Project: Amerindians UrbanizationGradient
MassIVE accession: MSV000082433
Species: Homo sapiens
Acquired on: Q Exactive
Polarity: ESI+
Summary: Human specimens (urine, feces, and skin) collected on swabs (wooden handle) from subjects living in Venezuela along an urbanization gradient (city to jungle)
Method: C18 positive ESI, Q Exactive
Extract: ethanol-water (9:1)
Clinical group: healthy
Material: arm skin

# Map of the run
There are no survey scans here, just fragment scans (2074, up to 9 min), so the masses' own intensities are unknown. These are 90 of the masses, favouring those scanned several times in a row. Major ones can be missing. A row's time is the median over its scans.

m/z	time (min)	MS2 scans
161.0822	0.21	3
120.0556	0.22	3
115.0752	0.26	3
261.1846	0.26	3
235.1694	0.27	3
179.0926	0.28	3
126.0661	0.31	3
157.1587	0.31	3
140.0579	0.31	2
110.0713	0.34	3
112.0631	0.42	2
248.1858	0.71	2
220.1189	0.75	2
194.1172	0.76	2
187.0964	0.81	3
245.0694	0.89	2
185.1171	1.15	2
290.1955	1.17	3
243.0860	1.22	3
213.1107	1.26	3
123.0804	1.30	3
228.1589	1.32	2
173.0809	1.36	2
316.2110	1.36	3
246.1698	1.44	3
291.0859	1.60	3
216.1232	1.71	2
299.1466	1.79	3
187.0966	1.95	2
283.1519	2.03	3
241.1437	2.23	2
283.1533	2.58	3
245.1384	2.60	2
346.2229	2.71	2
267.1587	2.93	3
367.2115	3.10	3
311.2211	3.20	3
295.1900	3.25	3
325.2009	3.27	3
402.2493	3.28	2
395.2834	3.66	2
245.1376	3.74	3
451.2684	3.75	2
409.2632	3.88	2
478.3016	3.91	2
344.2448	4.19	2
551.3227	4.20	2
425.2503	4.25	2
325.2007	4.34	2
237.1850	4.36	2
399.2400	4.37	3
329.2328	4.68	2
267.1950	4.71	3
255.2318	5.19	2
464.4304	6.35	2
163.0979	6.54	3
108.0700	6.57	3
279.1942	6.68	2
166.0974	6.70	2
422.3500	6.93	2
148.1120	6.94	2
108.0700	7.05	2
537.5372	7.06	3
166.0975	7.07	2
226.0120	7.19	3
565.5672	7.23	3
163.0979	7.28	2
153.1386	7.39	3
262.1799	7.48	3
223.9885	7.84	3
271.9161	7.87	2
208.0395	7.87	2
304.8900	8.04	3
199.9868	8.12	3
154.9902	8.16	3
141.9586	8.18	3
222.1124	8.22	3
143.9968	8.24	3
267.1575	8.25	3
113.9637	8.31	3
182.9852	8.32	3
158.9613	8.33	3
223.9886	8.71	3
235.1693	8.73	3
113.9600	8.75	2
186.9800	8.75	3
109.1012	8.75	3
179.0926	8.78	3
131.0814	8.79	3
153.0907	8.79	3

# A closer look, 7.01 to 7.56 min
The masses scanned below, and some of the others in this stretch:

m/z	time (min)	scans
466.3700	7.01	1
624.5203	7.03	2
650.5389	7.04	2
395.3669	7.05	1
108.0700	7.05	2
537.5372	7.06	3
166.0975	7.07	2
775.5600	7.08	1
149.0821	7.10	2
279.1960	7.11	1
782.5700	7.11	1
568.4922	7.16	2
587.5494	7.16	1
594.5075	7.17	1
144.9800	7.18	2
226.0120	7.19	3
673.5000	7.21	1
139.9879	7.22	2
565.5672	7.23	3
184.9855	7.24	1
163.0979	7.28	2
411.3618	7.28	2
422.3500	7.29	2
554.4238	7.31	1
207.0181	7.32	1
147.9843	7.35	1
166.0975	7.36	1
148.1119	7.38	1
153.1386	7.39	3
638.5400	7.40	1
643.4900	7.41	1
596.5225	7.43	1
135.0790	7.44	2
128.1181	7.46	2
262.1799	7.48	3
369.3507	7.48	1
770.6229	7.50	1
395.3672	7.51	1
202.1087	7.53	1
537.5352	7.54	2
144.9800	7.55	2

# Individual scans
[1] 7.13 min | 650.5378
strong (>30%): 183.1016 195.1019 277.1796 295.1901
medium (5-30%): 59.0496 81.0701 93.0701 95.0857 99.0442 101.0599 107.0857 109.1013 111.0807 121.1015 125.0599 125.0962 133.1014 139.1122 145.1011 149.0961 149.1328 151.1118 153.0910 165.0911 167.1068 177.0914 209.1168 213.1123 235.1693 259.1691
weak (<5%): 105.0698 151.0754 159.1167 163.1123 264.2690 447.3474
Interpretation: Small ions: 149.1328 C11H17+, 145.1011 C11H13+, 139.1122 C9H15O+, 109.1013 C8H13+, 107.0857 C8H11+, 95.0857 C7H11+, 93.0701 C7H9+, 81.0701 C6H9+, 59.0496 C3H7O+. Ranked ion formulas (unconfirmed): C39H72NO6+, score 0.37.

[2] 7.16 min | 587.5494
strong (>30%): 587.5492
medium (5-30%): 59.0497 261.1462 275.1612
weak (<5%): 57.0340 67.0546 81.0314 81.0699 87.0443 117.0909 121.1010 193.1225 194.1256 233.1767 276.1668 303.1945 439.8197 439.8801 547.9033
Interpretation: Ion formula probably C36H72N2NaO2+. Another ion of the same compound would help confirm this.

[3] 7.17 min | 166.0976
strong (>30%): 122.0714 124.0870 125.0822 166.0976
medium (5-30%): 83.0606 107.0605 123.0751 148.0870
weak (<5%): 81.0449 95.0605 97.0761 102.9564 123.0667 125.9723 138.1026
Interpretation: C8H12N3O+; most likely C8H11N3O as [M+H]+. No structure assigned.
Ranked candidates for C8H11N3O [M+H]+:
- 0.05 N-[(2-methylpyrimidin-4-yl)methyl]acetamide, CC(=O)NCc1ccnc(C)n1
- 0.05 CC(=O)Cc1cnc(C)nc1N (in silico)
- 0.03 Cc1ncc(CCC=O)c(N)n1 (in silico)
- 0.87 something else
Peak assignments:
- 83.0606 C4H7N2+ loss of C4H5NO
- 107.0605 C6H7N2+ loss of C2H5NO
- 122.0714 C6H8N3+ loss of C2H4O
- 124.0870 C6H10N3+ loss of C2H2O
- 148.0870 C8H10N3+ loss of H2O
- 166.0976 C8H12N3O+ precursor

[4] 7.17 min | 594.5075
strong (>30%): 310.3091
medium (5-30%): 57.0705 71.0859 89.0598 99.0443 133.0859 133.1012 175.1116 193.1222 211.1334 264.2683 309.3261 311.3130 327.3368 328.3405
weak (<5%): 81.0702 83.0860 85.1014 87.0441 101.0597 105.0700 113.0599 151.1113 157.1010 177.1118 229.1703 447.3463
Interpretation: Ion formula probably C36H68NO5+. A better scan would help confirm this.
Peak assignments:
- 57.0705 C4H9+
- 71.0859 C5H11+
- 99.0443 C5H7O2+
- 175.1116 C12H15O+
- 193.1222 C12H17O2+
- 211.1334 C12H19O3+
- 264.2683 C18H34N+
- 310.3091 C20H40NO+

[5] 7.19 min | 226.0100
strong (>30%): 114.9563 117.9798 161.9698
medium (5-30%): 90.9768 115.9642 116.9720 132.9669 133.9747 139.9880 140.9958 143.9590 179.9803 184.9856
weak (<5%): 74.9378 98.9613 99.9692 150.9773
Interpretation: Reads as inorganic or metal-containing ion.

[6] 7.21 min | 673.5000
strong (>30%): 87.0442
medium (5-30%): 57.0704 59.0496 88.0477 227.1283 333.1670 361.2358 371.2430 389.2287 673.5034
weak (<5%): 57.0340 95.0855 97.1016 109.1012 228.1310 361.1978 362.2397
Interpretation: Small ions: 87.0442 C4H7O2+, 59.0496 C3H7O+, 57.0704 C4H9+. Ranked ion formulas (unconfirmed): C39H70NaO7+, score 0.12.

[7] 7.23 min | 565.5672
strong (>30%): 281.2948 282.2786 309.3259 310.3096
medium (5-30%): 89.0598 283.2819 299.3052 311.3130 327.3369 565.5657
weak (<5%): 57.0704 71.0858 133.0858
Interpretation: [M+H]+ of C36H72N2O2; probably N-[2-(hexadecanoylamino)ethyl]octadecanamide, CCCCCCCCCCCCCCCCCC(=O)NCCNC(=O)CCCCCCCCCCCCCCC or a near isomer. Class: Fatty Acyls.
Peak assignments:
- 281.2948 C18H37N2+
- 282.2786 C18H36NO+
- 299.3052 C18H39N2O+
- 309.3259 C20H41N2+
- 310.3096 C20H40NO+
- 327.3369 C20H43N2O+
- 565.5657 C36H73N2O2+ precursor

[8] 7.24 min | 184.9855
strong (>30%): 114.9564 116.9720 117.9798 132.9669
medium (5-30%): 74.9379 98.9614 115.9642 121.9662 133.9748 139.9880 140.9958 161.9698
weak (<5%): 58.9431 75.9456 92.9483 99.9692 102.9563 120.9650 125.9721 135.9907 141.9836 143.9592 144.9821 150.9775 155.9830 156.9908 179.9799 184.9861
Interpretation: Reads as inorganic or metal-containing ion.

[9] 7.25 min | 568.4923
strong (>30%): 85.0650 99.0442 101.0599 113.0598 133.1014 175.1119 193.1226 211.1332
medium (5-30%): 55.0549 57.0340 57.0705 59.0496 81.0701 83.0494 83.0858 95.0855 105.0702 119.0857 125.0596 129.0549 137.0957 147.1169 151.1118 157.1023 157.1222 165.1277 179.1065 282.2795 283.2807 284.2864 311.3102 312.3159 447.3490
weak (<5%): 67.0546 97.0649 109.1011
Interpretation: C34H66NO5+; most likely C34H65NO5 as [M+H]+. No structure assigned. A better scan would help confirm this.
Ranked candidates for C34H65NO5 [M+H]+:
- 0.39 CC(C)CCCCCCCCCCCC(=O)OC(CCCCCCCCCCCC(C)C)CC(=O)NCC(=O)O
- 0.61 something else
Peak assignments:
- 55.0549 C4H7+
- 57.0340 C3H5O+
- 57.0705 C4H9+
- 59.0496 C3H7O+
- 67.0546 C5H7+
- 81.0701 C6H9+
- 83.0494 C5H7O+
- 83.0858 C6H11+
- 85.0650 C5H9O+
- 95.0855 C7H11+
- 99.0442 C5H7O2+
- 101.0599 C5H9O2+
- 105.0702 C8H9+
- 109.1011 C8H13+
- 113.0598 C6H9O2+
- 119.0857 C9H11+
- 125.0596 C7H9O2+
- 129.0549 C6H9O3+
- 137.0957 C9H13O+
- 147.1169 C11H15+
- 151.1118 C10H15O+
- 157.1023 C12H13+
- 157.1222 C9H17O2+
- 165.1277 C11H17O+
- 175.1119 C12H15O+
- 179.1065 C11H15O2+
- 193.1226 C12H17O2+
- 211.1332 C12H19O3+
- 282.2795 C18H36NO+

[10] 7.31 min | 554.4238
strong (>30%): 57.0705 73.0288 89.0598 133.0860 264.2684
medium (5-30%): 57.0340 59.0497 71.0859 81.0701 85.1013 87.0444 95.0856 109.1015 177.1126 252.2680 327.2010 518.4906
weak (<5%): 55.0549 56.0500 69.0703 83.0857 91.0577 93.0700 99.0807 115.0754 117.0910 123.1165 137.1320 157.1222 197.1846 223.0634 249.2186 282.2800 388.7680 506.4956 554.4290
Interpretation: Ion formula probably C28H60NO9+. A better scan would help confirm this.
Peak assignments:
- 57.0340 C3H5O+
- 57.0705 C4H9+
- 59.0497 C3H7O+
- 71.0859 C5H11+
- 73.0288 C3H5O2+
- 81.0701 C6H9+
- 85.1013 C6H13+
- 87.0444 C4H7O2+
- 89.0598 C4H9O2+
- 95.0856 C7H11+
- 109.1015 C8H13+
- 117.0910 C6H13O2+
- 157.1222 C9H17O2+
- 177.1126 C8H17O4+
- 252.2680 C17H34N+
- 264.2684 C18H34N+
- 282.2800 C18H36NO+
- 327.2010 C14H31O8+
- 554.4290 C28H60NO9+ precursor

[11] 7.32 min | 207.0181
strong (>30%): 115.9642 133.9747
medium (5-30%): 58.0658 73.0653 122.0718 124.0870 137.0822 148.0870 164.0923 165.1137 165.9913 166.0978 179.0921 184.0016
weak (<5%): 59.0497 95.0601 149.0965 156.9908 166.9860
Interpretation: Reads as inorganic or metal-containing ion. A better scan would help confirm this.

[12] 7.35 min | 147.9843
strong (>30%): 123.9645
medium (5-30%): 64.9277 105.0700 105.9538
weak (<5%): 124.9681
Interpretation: Reads as inorganic or metal-containing ion.

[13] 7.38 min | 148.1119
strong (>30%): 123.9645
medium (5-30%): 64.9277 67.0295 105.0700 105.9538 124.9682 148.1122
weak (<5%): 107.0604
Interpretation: Ion formula probably C10H14N+. This spectrum alone may not be enough to confirm it. Some main peaks are unassigned, so the spectrum may be mixed.

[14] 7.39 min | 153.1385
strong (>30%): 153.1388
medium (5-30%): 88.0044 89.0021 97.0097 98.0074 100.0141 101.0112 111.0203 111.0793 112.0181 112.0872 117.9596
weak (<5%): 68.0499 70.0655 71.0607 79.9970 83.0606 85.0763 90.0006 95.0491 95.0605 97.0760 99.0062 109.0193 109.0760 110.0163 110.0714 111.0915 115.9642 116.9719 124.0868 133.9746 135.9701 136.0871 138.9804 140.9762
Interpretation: The ion is C9H17N2+. A better scan would help confirm this.

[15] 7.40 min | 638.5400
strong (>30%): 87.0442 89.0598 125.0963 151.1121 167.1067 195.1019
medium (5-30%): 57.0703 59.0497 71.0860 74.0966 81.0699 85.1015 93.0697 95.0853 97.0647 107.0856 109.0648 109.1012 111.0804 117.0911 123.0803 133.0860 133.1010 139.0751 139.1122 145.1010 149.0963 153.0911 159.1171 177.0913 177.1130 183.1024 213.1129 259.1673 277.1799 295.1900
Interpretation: Small ions: 159.1171 C12H15+, 145.1010 C11H13+, 109.1012 C8H13+, 107.0856 C8H11+, 95.0853 C7H11+, 93.0697 C7H9+, 89.0598 C4H9O2+, 87.0442 C4H7O2+, 85.1015 C6H13+, 81.0699 C6H9+, 74.0966 C4H12N+, 71.0860 C5H11+, 59.0497 C3H7O+, 57.0703 C4H9+. Possible markers: 89.0598 (polyethylene glycol unit).

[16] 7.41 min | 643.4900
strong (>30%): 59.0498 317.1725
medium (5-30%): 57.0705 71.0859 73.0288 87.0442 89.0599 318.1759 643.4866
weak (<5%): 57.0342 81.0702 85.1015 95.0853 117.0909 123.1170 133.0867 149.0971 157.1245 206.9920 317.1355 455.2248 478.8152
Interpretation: Small ions: 89.0599 C4H9O2+, 87.0442 C4H7O2+, 73.0288 C3H5O2+, 71.0859 C5H11+, 59.0498 C3H7O+, 57.0705 C4H9+. Ranked ion formulas (unconfirmed): C35H67N2O8+, score 0.20.

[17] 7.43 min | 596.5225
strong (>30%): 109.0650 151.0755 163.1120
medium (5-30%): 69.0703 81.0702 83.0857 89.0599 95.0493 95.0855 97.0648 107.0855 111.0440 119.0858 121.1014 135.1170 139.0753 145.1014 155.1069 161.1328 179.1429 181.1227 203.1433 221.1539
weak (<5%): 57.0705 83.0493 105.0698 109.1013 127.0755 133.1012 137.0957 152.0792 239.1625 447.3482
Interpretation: Ion formula probably C36H70NO5+. A better scan would help confirm this.
Peak assignments:
- 69.0703 C5H9+
- 81.0702 C6H9+
- 83.0857 C6H11+
- 95.0493 C6H7O+
- 95.0855 C7H11+
- 97.0648 C6H9O+
- 107.0855 C8H11+
- 109.0650 C7H9O+
- 111.0440 C6H7O2+
- 119.0858 C9H11+
- 135.1170 C10H15+
- 139.0753 C8H11O2+
- 145.1014 C11H13+
- 151.0755 C9H11O2+
- 155.1069 C9H15O2+
- 161.1328 C12H17+
- 163.1120 C11H15O+
- 179.1429 C12H19O+
- 181.1227 C11H17O2+
- 203.1433 C14H19O+
- 221.1539 C14H21O2+

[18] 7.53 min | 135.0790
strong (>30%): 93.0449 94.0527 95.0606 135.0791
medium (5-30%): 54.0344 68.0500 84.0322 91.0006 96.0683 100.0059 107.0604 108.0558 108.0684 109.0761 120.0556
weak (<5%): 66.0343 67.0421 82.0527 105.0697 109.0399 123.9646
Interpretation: Precursor loses HCN to 108.0684. Small ions: 107.0604 C6H7N2+, 95.0606 C5H7N2+, 93.0449 C5H5N2+, 68.0500 C4H6N+.

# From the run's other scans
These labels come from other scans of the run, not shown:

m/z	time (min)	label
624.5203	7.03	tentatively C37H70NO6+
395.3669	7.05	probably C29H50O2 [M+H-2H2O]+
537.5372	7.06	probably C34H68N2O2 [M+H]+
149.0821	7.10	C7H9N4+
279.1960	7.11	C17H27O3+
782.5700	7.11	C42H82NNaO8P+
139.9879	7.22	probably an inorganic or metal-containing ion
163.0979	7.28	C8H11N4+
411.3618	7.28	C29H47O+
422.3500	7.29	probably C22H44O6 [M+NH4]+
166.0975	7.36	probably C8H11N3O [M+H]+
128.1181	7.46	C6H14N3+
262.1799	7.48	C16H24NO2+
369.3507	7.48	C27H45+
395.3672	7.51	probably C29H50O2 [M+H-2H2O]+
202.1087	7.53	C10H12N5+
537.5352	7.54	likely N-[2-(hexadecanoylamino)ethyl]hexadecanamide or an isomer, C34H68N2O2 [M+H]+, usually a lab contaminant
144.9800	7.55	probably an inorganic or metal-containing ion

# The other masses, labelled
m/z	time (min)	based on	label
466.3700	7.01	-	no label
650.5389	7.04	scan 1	no label
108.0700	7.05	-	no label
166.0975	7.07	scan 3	probably C8H11N3O [M+H]+
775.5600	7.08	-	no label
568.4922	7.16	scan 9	probably C34H65NO5 [M+H]+
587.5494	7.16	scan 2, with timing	probably [M+Na]+ of the molecule that gives 565.5672 (likely N-[2-(hexadecanoylamino)ethyl]octadecanamide or an isomer), usually a lab contaminant
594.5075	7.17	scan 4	tentatively C36H68NO5+
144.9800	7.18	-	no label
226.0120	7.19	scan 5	probably an inorganic or metal-containing ion
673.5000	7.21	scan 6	no label
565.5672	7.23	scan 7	likely N-[2-(hexadecanoylamino)ethyl]octadecanamide or an isomer, C36H72N2O2 [M+H]+, usually a lab contaminant
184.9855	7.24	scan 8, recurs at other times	probably an inorganic or metal-containing ion (perhaps background, or a peak's tail)
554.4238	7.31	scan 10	tentatively C28H60NO9+
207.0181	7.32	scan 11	probably an inorganic or metal-containing ion
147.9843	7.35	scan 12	probably an inorganic or metal-containing ion
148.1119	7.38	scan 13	tentatively C10H14N+ (the spectrum may be mixed)
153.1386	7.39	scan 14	probably C9H17N2+
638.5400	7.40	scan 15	no label
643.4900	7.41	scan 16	no label
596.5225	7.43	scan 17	tentatively C36H70NO5+
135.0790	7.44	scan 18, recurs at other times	no label (perhaps background, or a peak's tail)
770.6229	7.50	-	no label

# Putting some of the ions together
- At 7.23 min, 2 masses probably come from one molecule, likely N-[2-(hexadecanoylamino)ethyl]octadecanamide or an isomer (C36H72N2O2), usually a lab contaminant: 565.5672 [M+H]+ and 587.5494 [M+Na]+.